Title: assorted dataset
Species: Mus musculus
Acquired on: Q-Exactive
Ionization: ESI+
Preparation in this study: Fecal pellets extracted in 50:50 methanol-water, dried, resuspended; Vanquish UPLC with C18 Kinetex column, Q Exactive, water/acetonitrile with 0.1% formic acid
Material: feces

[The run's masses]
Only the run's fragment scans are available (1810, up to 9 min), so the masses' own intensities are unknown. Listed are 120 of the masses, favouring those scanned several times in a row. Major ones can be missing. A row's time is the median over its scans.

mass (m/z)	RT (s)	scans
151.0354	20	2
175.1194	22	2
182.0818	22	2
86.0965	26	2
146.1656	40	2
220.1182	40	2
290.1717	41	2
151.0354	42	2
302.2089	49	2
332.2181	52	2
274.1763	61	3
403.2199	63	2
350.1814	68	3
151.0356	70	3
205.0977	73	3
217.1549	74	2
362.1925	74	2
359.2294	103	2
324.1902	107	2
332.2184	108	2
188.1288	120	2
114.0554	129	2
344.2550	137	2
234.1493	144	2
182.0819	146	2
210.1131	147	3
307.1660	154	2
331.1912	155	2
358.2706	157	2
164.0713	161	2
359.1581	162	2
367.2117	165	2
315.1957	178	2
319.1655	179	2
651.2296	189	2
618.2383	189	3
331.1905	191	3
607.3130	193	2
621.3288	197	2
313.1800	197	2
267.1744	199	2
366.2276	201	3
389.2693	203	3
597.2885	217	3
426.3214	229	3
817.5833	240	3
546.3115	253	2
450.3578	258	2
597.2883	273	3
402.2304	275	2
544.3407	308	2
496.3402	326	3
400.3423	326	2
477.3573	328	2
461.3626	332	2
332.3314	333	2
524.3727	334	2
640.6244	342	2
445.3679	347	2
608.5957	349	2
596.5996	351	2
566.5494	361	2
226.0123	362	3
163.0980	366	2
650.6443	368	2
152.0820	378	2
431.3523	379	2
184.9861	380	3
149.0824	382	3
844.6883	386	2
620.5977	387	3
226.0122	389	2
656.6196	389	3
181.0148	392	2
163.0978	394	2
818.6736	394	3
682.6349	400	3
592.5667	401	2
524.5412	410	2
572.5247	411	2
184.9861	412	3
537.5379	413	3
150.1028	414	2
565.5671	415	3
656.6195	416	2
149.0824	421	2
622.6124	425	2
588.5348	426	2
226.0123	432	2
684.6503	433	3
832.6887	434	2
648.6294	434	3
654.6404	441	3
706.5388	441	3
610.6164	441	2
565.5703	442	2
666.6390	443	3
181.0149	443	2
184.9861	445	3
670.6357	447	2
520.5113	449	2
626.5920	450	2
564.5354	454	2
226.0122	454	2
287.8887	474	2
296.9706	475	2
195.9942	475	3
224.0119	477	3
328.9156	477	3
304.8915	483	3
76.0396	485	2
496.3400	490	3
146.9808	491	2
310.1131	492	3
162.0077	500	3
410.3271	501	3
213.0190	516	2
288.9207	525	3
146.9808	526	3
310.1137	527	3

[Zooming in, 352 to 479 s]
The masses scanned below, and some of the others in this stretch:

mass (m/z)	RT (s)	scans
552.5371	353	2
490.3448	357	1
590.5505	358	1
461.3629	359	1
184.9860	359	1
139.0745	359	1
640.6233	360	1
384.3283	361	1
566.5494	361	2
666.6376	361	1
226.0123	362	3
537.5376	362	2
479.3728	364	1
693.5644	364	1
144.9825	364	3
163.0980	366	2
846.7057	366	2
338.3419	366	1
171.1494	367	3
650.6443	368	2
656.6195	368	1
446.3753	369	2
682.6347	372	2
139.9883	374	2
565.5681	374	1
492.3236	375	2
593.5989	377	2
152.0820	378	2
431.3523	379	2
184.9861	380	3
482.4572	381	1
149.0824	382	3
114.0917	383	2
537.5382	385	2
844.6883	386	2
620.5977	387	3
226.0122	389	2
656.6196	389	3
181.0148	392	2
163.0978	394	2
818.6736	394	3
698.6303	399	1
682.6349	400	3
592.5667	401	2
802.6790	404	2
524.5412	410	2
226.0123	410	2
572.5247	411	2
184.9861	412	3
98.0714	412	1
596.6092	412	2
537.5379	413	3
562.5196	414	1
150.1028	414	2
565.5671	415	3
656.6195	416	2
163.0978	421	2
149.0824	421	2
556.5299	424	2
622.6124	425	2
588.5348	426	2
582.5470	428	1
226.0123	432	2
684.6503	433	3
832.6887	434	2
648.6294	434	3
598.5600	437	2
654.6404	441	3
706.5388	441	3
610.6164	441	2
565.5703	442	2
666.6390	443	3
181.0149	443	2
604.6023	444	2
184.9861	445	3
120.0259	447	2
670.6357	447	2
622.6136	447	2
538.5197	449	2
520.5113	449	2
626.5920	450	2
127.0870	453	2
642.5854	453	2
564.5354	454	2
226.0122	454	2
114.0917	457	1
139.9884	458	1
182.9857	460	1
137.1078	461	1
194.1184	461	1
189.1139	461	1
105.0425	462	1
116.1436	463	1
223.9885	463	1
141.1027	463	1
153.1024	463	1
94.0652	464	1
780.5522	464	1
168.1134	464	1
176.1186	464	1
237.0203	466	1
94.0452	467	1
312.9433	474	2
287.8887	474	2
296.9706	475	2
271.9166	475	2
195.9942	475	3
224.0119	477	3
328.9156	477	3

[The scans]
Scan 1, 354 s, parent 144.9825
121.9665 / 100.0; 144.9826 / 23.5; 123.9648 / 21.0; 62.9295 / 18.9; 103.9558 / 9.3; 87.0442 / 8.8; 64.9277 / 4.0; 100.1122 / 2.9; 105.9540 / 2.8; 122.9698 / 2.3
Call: Reads as inorganic or metal-containing ion. (p = 0.80)

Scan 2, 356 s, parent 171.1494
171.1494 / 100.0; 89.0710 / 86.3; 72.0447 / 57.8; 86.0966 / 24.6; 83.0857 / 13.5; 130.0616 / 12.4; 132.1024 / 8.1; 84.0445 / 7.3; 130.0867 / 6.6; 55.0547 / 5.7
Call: Ion C9H19N2O+, likely [M+H]+ of C9H18N2O; structure open. (p = 0.90).
Ranked candidates for C9H18N2O [M+H]+: 0.45 3-Cyclohexyl-1,1-dimethylurea, CN(C)C(=O)NC1CCCCC1; 0.55 none of these
Annotated peaks: 171.1494 = precursor; 89.0710 = C3H9N2O+ (C6H10 lost); 86.0966 = C5H12N+ (C4H7NO lost); 84.0445 = C4H6NO+ (C5H13N lost); 83.0857 = C6H11+ (C3H8N2O lost); 72.0447 = C3H6NO+ (C6H13N lost); 55.0547 = C4H7+ (C5H12N2O lost)

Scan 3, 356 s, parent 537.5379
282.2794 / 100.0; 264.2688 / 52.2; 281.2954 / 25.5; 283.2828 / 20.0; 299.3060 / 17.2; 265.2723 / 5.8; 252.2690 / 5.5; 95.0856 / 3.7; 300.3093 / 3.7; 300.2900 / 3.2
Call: Ion formula probably C34H69N2O2+. (p = 0.63).
Ranked candidates for C34H68N2O2 [M+H]+: 0.33 N-[2-(hexadecanoylamino)ethyl]hexadecanamide, CCCCCCCCCCCCCCCC(=O)NCCNC(=O)CCCCCCCCCCCCCCC; 0.04 N-(2-aminoethyl)-N-hexadecanoylhexadecanamide, CCCCCCCCCCCCCCCC(=O)N(CCN)C(=O)CCCCCCCCCCCCCCC; 0.63 none of these
Annotated peaks: 299.3060 = C18H39N2O+; 282.2794 = C18H36NO+; 281.2954 = C18H37N2+; 264.2688 = C18H34N+; 252.2690 = C17H34N+

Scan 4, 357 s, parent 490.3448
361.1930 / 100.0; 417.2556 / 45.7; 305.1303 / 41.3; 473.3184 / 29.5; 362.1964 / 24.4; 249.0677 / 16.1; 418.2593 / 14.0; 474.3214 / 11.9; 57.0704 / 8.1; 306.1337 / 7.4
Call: Ion formula probably C29H49NO3P+. (p = 0.77). Likely class: Benzene and substituted derivatives. A better scan would help confirm this.
Ranked candidates for C29H45O3P [M+NH4]+: 0.29 bis(2,4-ditert-butylphenyl) methyl phosphite, COP(Oc1ccc(C(C)(C)C)cc1C(C)(C)C)Oc1ccc(C(C)(C)C)cc1C(C)(C)C; 0.08 CC(C)(C)c1ccc(OP(C)(=O)Oc2ccc(C(C)(C)C)cc2C(C)(C)C)c(C(C)(C)C)c1; 0.63 none of these
Annotated peaks: 473.3184 = C29H46O3P+ (NH3 lost); 417.2556 = C25H38O3P+ (C4H11N lost); 361.1930 = C21H30O3P+ (C8H19N lost); 305.1303 = C17H22O3P+ (C12H27N lost); 249.0677 = C13H14O3P+; 57.0704 = C4H9+

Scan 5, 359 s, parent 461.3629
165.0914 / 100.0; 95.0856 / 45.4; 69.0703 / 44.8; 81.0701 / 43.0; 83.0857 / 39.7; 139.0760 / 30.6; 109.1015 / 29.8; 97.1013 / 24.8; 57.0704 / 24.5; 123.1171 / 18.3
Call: Ion formula C29H49O4+; adduct and structure open. A better scan would help confirm this. (p = 0.97).
Annotated peaks: 165.0914 = C10H13O2+; 139.0760 = C8H11O2+; 123.1171 = C9H15+; 109.1015 = C8H13+; 97.1013 = C7H13+; 95.0856 = C7H11+; 83.0857 = C6H11+; 81.0701 = C6H9+; 69.0703 = C5H9+; 57.0704 = C4H9+

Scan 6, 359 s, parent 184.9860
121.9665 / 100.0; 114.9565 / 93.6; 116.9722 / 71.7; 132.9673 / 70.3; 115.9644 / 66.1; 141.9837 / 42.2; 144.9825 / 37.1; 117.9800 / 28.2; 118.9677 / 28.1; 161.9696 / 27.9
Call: Reads as inorganic or metal-containing ion. (p = 0.80)

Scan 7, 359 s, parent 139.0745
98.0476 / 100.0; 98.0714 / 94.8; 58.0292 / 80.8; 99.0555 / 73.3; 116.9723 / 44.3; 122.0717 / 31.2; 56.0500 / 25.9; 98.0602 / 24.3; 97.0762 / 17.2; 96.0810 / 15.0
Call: By mass alone: 122.0717 C6H8N3+, 99.0555 C4H7N2O+, 98.0714 C4H8N3+, 98.0602 C5H8NO+, 97.0762 C5H9N2+.

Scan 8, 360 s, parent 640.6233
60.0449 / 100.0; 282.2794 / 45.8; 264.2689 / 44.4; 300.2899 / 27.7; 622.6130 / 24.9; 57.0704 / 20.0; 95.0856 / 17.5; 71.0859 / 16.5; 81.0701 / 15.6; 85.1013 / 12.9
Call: Tentatively the lipid Cer 40:0;O3 (C40H81NO4, [M+H]+). (p = 0.51).
Annotated peaks: 622.6130 = C40H80NO3+ (H2O lost); 300.2899 = C18H38NO2+; 282.2794 = C18H36NO+; 264.2689 = C18H34N+; 95.0856 = C7H11+; 85.1013 = C6H13+; 81.0701 = C6H9+; 71.0859 = C5H11+; 60.0449 = C2H6NO+; 57.0704 = C4H9+

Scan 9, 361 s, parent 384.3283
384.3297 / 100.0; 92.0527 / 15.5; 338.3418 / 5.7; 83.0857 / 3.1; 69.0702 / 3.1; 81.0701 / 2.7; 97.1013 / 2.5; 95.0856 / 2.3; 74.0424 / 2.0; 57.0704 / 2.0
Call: By mass alone: 97.1013 C7H13+, 95.0856 C7H11+, 83.0857 C6H11+, 81.0701 C6H9+, 69.0702 C5H9+, 57.0704 C4H9+.

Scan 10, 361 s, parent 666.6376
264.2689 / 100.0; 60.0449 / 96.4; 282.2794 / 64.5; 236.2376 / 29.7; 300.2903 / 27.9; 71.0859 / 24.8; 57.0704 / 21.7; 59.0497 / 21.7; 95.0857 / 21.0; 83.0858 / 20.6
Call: Ion formula probably C42H84NO4+. A better scan would help confirm this. (p = 0.71).
Annotated peaks: 300.2903 = C18H38NO2+; 282.2794 = C18H36NO+; 264.2689 = C18H34N+; 236.2376 = C16H30N+; 95.0857 = C7H11+; 83.0858 = C6H11+; 71.0859 = C5H11+; 60.0449 = C2H6NO+; 59.0497 = C3H7O+; 57.0704 = C4H9+

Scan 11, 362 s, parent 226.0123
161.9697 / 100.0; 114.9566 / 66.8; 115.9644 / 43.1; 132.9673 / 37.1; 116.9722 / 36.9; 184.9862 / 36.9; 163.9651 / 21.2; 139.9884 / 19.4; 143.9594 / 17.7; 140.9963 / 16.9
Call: Reads as inorganic or metal-containing ion. (p = 0.80)

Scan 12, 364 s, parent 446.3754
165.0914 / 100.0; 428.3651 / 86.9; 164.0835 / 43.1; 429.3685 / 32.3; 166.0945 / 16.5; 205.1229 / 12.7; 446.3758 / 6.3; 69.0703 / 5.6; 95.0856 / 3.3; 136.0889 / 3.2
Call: Mass differences fit H2O to 428.3651. Tentative formulas, best first: C27H48N3O2+ 0.71. Top candidate: [M+H]+ of C27H47N3O2. If C27H48N3O2+: assigned product ions: 428.3651 C27H46N3O+, 205.1229 C13H17O2+, 165.0914 C10H13O2+, 69.0703 C5H9+.

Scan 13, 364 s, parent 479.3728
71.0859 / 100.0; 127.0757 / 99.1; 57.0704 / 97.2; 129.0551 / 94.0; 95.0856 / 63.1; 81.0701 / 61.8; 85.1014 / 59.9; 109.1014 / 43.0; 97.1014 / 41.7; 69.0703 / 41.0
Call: Ion formula probably C29H51O5+. A better scan would help confirm this. (p = 0.85).
Annotated peaks: 129.0551 = C6H9O3+; 127.0757 = C7H11O2+; 109.1014 = C8H13+; 97.1014 = C7H13+; 95.0856 = C7H11+; 85.1014 = C6H13+; 81.0701 = C6H9+; 71.0859 = C5H11+; 69.0703 = C5H9+; 57.0704 = C4H9+

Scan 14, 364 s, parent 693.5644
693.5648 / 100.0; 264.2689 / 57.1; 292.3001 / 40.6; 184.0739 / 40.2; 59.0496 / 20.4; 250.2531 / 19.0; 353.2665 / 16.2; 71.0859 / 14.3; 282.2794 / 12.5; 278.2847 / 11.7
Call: By mass alone: 71.0859 C5H11+, 59.0496 C3H7O+.

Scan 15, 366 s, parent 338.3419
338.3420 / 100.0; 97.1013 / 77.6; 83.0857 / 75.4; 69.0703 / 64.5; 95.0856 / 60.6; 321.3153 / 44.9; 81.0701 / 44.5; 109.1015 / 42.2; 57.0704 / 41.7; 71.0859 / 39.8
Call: Ion C22H44NO+, likely [M+H]+ of C22H43NO; structure open. (p = 0.95). Likely class: Fatty Acyls.
Annotated peaks: 338.3420 = precursor; 321.3153 = C22H41O+ (NH3 lost); 109.1015 = C8H13+; 97.1013 = C7H13+; 95.0856 = C7H11+; 83.0857 = C6H11+; 81.0701 = C6H9+; 71.0859 = C5H11+; 69.0703 = C5H9+; 57.0704 = C4H9+

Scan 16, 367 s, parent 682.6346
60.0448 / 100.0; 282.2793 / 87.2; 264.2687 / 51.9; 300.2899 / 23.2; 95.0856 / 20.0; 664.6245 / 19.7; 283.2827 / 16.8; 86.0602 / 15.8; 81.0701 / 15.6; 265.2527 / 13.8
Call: Tentatively the lipid Cer 42:1;O4 (C42H83NO5, [M+H]+). (p = 0.53).
Annotated peaks: 664.6245 = C42H82NO4+ (H2O lost); 300.2899 = C18H38NO2+; 282.2793 = C18H36NO+; 265.2527 = C18H33O+; 264.2687 = C18H34N+; 95.0856 = C7H11+; 86.0602 = C4H8NO+; 81.0701 = C6H9+; 60.0448 = C2H6NO+

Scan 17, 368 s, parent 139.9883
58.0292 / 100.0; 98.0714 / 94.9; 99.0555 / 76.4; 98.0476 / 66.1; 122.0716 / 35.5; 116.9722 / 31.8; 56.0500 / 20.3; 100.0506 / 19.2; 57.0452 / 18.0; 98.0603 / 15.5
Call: Unknown.

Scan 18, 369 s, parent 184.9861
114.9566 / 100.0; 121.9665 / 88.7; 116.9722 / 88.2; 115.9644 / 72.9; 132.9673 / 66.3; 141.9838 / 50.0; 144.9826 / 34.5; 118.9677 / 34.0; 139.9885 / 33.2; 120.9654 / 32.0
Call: Reads as inorganic or metal-containing ion. (p = 0.80)

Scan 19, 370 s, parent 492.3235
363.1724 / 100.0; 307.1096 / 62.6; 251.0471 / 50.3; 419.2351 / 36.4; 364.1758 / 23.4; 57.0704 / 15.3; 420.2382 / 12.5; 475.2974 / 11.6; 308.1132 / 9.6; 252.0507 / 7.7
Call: [M+NH4]+ of C28H43O4P; best candidate, uncertain: bis(2,4-ditert-butylphenyl) hydrogen phosphate, CC(C)(C)c1ccc(OP(=O)(O)Oc2ccc(C(C)(C)C)cc2C(C)(C)C)c(C(C)(C)C)c1. (p = 0.64).
Ranked candidates for C28H43O4P [M+NH4]+: 0.64 bis(2,4-ditert-butylphenyl) hydrogen phosphate, CC(C)(C)c1ccc(OP(=O)(O)Oc2ccc(C(C)(C)C)cc2C(C)(C)C)c(C(C)(C)C)c1; 0.04 bis(2,6-ditert-butylphenyl) hydrogen phosphate, CC(C)(C)c1cccc(C(C)(C)C)c1OP(=O)(O)Oc1c(C(C)(C)C)cccc1C(C)(C)C; 0.03 bis(3,5-ditert-butylphenyl) hydrogen phosphate, CC(C)(C)c1cc(OP(=O)(O)Oc2cc(C(C)(C)C)cc(C(C)(C)C)c2)cc(C(C)(C)C)c1; 0.29 none of these
Annotated peaks: 475.2974 = C28H44O4P+ (NH3 lost); 419.2351 = C24H36O4P+ (C4H11N lost); 363.1724 = C20H28O4P+ (C8H19N lost); 307.1096 = C16H20O4P+ (C12H27N lost); 251.0471 = C12H12O4P+; 57.0704 = C4H9+

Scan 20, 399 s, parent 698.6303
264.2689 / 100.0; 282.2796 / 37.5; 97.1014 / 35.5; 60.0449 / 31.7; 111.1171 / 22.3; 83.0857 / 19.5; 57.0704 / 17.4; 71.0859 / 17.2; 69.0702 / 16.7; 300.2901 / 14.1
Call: Ion formula probably C42H84NO6+. (p = 0.76).
Annotated peaks: 300.2901 = C18H38NO2+; 282.2796 = C18H36NO+; 264.2689 = C18H34N+; 111.1171 = C8H15+; 97.1014 = C7H13+; 83.0857 = C6H11+; 71.0859 = C5H11+; 69.0702 = C5H9+; 60.0449 = C2H6NO+; 57.0704 = C4H9+

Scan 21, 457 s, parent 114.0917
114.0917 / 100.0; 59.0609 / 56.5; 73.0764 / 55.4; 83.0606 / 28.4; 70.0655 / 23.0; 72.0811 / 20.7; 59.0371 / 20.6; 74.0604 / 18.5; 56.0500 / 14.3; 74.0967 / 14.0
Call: Ion C6H12NO+, likely [M+H]+ of C6H11NO; structure open.

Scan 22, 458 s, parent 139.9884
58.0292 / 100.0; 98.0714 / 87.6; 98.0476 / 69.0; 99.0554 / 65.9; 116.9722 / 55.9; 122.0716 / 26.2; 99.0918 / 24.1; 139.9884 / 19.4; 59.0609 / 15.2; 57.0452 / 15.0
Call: Reads as inorganic or metal-containing ion. A better scan would help confirm this. (p = 0.74)

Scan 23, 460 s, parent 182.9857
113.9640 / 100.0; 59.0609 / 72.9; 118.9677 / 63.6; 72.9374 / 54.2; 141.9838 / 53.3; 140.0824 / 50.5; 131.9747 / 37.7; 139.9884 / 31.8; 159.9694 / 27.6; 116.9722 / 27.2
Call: Reads as inorganic or metal-containing ion. A better scan would help confirm this. (p = 0.78)

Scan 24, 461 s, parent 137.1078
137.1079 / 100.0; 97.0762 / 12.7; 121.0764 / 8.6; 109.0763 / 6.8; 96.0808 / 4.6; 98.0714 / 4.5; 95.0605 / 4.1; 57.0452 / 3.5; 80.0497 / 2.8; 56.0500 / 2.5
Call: Ion formula probably C8H13N2+. (p = 0.87).
Annotated peaks: 137.1079 = precursor; 121.0764 = C7H9N2+ (CH4 lost); 109.0763 = C6H9N2+ (C2H4 lost); 97.0762 = C5H9N2+ (C3H4 lost); 96.0808 = C6H10N+ (C2H3N lost); 95.0605 = C5H7N2+ (C3H6 lost); 80.0497 = C5H6N+ (C3H7N lost); 57.0452 = C2H5N2+ (C6H8 lost); 56.0500 = C3H6N+ (C5H7N lost)

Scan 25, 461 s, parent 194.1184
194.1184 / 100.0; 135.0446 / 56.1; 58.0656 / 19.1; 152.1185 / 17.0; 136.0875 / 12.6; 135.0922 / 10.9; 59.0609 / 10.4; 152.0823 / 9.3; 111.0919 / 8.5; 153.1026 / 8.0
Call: Ion formula probably C11H16NO2+.

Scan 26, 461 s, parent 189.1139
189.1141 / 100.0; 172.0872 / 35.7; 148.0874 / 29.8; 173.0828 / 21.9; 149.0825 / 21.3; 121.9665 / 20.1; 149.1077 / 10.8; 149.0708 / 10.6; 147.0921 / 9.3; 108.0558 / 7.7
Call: Ion formula C10H13N4+; adduct and structure open. A better scan would help confirm this. (p = 0.97).
Annotated peaks: 189.1141 = precursor; 173.0828 = C9H9N4+ (CH4 lost); 172.0872 = C10H10N3+ (NH3 lost); 149.1077 = C9H13N2+ (CN2 lost); 149.0825 = C7H9N4+ (C3H4 lost); 148.0874 = C8H10N3+ (C2H3N lost); 147.0921 = C9H11N2+ (CH2N2 lost); 108.0558 = C5H6N3+ (C5H7N lost)

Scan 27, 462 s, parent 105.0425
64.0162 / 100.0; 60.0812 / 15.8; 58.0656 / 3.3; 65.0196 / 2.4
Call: Ion formula probably C4H6N2Na+. A better scan would help confirm this. (p = 0.81).
Annotated peaks: 64.0162 = C2H3NNa+ (C2H3N lost)

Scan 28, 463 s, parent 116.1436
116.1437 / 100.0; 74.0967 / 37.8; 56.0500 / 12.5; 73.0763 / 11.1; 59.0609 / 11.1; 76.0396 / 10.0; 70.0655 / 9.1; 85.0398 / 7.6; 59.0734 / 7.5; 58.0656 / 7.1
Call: Ion formula probably C7H18N+.

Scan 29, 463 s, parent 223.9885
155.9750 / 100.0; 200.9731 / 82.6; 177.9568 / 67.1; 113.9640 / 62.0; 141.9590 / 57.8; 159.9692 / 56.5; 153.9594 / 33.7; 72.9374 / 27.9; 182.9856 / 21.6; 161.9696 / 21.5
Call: Reads as inorganic or metal-containing ion. (p = 0.80)

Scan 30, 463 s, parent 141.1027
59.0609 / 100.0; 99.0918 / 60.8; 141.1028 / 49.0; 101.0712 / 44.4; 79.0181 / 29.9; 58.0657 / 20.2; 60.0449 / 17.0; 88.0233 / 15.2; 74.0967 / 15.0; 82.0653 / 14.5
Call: Ion formula probably C7H13N2O+. (p = 0.69).
Annotated peaks: 141.1028 = precursor; 101.0712 = C4H9N2O+ (C3H4 lost); 99.0918 = C5H11N2+ (C2H2O lost); 82.0653 = C5H8N+ (C2H5NO lost); 74.0967 = C4H12N+ (C3HNO lost); 60.0449 = C2H6NO+ (C5H7N lost); 59.0609 = C2H7N2+ (C5H6O lost); 58.0657 = C3H8N+ (C4H5NO lost)

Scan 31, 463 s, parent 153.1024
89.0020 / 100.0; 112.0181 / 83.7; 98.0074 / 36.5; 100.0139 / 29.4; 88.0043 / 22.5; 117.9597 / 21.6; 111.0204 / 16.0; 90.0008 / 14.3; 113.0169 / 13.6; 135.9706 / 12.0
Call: Ion formula probably C8H13N2O+. A better scan would help confirm this. Much of the strong signal is not assigned to this ion.

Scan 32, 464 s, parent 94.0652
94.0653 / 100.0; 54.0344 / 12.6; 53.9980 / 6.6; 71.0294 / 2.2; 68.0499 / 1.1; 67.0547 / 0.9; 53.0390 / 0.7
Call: Ion formula probably C6H8N+. (p = 0.52).
Annotated peaks: 94.0653 = precursor; 68.0499 = C4H6N+ (C2H2 lost); 67.0547 = C5H7+ (HCN lost); 54.0344 = C3H4N+ (C3H4 lost); 53.0390 = C4H5+ (C2H3N lost)

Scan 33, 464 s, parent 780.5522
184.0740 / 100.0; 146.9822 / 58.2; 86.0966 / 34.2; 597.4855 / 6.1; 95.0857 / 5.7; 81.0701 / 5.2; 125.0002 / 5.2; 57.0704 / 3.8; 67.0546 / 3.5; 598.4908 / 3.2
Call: Tentatively the lipid PC 36:5 (C44H78NO8P, [M+H]+). (p = 0.68).
Annotated peaks: 597.4855 = C32H70O7P+ (C12H9NO lost); 184.0740 = C5H15NO4P+; 125.0002 = C2H6O4P+; 95.0857 = C7H11+; 86.0966 = C5H12N+; 81.0701 = C6H9+

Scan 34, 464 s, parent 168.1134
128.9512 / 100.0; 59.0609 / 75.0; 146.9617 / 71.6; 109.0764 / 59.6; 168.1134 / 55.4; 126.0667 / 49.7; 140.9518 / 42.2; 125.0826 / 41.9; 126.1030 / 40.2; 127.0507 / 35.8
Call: Ion formula C8H14N3O+; adduct and structure open. A better scan would help confirm this.

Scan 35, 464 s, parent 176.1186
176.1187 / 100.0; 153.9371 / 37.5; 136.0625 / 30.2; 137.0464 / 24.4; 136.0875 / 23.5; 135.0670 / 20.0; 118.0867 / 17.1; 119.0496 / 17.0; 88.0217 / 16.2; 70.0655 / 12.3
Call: Ion formula C10H14N3+; adduct and structure open. A better scan would help confirm this.

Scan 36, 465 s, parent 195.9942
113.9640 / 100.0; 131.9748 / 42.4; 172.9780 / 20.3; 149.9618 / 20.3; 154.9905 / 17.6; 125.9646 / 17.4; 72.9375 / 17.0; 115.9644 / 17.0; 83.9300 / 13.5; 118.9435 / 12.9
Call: Reads as inorganic or metal-containing ion. (p = 0.80)

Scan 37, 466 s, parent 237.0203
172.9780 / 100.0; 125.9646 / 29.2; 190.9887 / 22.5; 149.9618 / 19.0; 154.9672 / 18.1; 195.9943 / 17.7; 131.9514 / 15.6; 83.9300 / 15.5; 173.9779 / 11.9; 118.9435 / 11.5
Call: Reads as inorganic or metal-containing ion. (p = 0.80)

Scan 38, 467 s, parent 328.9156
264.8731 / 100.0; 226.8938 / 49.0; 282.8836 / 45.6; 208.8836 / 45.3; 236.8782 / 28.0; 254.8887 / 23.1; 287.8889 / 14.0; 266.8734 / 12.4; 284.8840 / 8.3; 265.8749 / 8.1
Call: Reads as inorganic or metal-containing ion. (p = 0.80)

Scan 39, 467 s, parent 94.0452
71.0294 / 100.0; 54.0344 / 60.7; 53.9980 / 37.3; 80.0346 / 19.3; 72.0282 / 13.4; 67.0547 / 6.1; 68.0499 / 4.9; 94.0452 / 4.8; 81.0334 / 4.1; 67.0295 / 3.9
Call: Not annotated.

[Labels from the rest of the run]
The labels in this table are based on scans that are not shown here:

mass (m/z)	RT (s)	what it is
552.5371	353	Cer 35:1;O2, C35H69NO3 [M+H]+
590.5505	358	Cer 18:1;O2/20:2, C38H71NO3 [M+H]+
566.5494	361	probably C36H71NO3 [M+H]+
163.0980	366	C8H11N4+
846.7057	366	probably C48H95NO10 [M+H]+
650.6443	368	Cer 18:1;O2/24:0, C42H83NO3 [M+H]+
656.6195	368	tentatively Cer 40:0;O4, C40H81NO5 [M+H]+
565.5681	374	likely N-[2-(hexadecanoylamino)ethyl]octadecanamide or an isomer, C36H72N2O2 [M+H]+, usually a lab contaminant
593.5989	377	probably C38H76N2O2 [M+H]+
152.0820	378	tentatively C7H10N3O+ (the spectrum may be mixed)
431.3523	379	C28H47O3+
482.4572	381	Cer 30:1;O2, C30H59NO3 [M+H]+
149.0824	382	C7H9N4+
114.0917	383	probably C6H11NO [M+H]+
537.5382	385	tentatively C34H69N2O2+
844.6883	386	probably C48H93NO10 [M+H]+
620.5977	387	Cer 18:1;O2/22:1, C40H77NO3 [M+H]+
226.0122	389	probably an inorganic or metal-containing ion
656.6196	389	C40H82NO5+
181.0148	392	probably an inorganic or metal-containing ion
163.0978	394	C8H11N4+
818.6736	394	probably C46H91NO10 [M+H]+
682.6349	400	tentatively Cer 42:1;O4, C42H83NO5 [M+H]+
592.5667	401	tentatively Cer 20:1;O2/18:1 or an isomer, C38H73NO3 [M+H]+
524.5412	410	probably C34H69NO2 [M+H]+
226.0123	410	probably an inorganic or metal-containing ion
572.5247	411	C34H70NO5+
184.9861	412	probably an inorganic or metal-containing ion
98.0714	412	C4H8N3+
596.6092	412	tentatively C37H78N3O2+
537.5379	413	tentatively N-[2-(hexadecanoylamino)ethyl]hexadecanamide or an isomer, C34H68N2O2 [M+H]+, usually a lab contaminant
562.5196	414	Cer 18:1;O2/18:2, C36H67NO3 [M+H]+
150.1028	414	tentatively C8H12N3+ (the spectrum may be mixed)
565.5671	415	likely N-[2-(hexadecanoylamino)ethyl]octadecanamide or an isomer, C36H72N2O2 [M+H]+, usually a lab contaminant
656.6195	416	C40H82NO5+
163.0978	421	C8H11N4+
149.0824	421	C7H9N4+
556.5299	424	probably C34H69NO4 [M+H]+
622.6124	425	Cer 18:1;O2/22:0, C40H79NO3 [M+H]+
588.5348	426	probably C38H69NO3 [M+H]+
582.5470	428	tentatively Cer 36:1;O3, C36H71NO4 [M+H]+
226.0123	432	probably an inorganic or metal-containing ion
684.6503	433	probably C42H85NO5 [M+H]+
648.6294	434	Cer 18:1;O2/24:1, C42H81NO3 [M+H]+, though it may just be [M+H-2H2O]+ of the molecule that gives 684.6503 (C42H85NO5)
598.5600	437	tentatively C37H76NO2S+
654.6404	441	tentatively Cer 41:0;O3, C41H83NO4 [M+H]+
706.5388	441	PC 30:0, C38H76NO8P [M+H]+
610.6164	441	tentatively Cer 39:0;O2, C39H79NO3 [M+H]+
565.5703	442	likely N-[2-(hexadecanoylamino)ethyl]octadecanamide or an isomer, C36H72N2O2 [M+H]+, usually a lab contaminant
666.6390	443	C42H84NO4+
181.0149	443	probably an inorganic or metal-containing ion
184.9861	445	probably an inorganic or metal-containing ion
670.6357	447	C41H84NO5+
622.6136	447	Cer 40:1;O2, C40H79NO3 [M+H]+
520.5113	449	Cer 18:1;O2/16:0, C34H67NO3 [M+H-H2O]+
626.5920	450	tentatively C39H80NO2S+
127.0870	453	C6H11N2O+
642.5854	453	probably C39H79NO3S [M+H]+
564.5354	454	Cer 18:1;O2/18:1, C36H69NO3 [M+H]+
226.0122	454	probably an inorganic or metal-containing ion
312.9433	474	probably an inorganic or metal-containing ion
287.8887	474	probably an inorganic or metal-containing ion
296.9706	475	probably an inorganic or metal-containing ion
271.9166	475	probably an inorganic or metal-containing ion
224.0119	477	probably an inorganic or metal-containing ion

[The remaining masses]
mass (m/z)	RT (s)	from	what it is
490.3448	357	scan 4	tentatively C29H49NO3P+
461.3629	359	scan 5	probably C29H49O4+
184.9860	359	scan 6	probably an inorganic or metal-containing ion
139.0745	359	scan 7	unknown
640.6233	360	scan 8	tentatively Cer 40:0;O3, C40H81NO4 [M+H]+
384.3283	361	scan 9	unknown
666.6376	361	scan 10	tentatively C42H84NO4+
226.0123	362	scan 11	probably an inorganic or metal-containing ion
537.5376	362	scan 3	tentatively C34H69N2O2+
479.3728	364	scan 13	tentatively C29H51O5+
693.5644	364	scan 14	unknown
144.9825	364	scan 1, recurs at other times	probably an inorganic or metal-containing ion (perhaps background, or a peak's tail)
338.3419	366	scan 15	probably C22H43NO [M+H]+
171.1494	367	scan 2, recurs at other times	probably C9H18N2O [M+H]+ (perhaps background, or a peak's tail)
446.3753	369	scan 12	unknown
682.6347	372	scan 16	tentatively Cer 42:1;O4, C42H83NO5 [M+H]+
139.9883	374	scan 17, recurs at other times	unknown (perhaps background, or a peak's tail)
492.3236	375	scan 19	tentatively bis(2,4-ditert-butylphenyl) hydrogen phosphate, C28H43O4P [M+NH4]+, usually a lab contaminant
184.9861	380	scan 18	probably an inorganic or metal-containing ion
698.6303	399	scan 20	tentatively C42H84NO6+
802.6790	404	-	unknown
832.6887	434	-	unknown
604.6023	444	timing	probably [M+H-H2O]+ of the molecule that gives 622.6136 (Cer 40:1;O2)
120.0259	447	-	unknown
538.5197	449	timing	probably [M+H]+ of the molecule that gives 520.5113 (Cer 18:1;O2/16:0)
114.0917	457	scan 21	probably C6H11NO [M+H]+
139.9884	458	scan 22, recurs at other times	probably an inorganic or metal-containing ion (perhaps background, or a peak's tail)
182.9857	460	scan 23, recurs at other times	probably an inorganic or metal-containing ion (perhaps background, or a peak's tail)
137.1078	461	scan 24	tentatively C8H13N2+
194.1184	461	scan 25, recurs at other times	tentatively C11H16NO2+ (perhaps background, or a peak's tail)
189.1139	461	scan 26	probably C10H13N4+
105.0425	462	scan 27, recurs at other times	tentatively C4H6N2Na+ (perhaps background, or a peak's tail)
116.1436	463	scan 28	tentatively C7H18N+
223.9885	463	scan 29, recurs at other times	probably an inorganic or metal-containing ion (perhaps background, or a peak's tail)
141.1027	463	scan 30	tentatively C7H13N2O+
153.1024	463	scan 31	tentatively C8H13N2O+ (the spectrum may be mixed)
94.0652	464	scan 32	tentatively C6H8N+
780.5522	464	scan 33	tentatively PC 36:5, C44H78NO8P [M+H]+
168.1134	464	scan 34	probably C8H14N3O+
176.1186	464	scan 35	probably C10H14N3+
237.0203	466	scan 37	probably an inorganic or metal-containing ion
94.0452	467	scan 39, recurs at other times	unknown (perhaps background, or a peak's tail)
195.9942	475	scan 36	probably an inorganic or metal-containing ion
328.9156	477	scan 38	probably an inorganic or metal-containing ion

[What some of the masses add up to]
- At 447 s, 2 masses probably come from one molecule, Cer 40:1;O2 (C40H79NO3): 622.6136 [M+H]+ and 604.6023 [M+H-H2O]+.
- At 449 s, 2 masses probably come from one molecule, Cer 18:1;O2/16:0 (C34H67NO3): 520.5113 [M+H-H2O]+ and 538.5197 [M+H]+.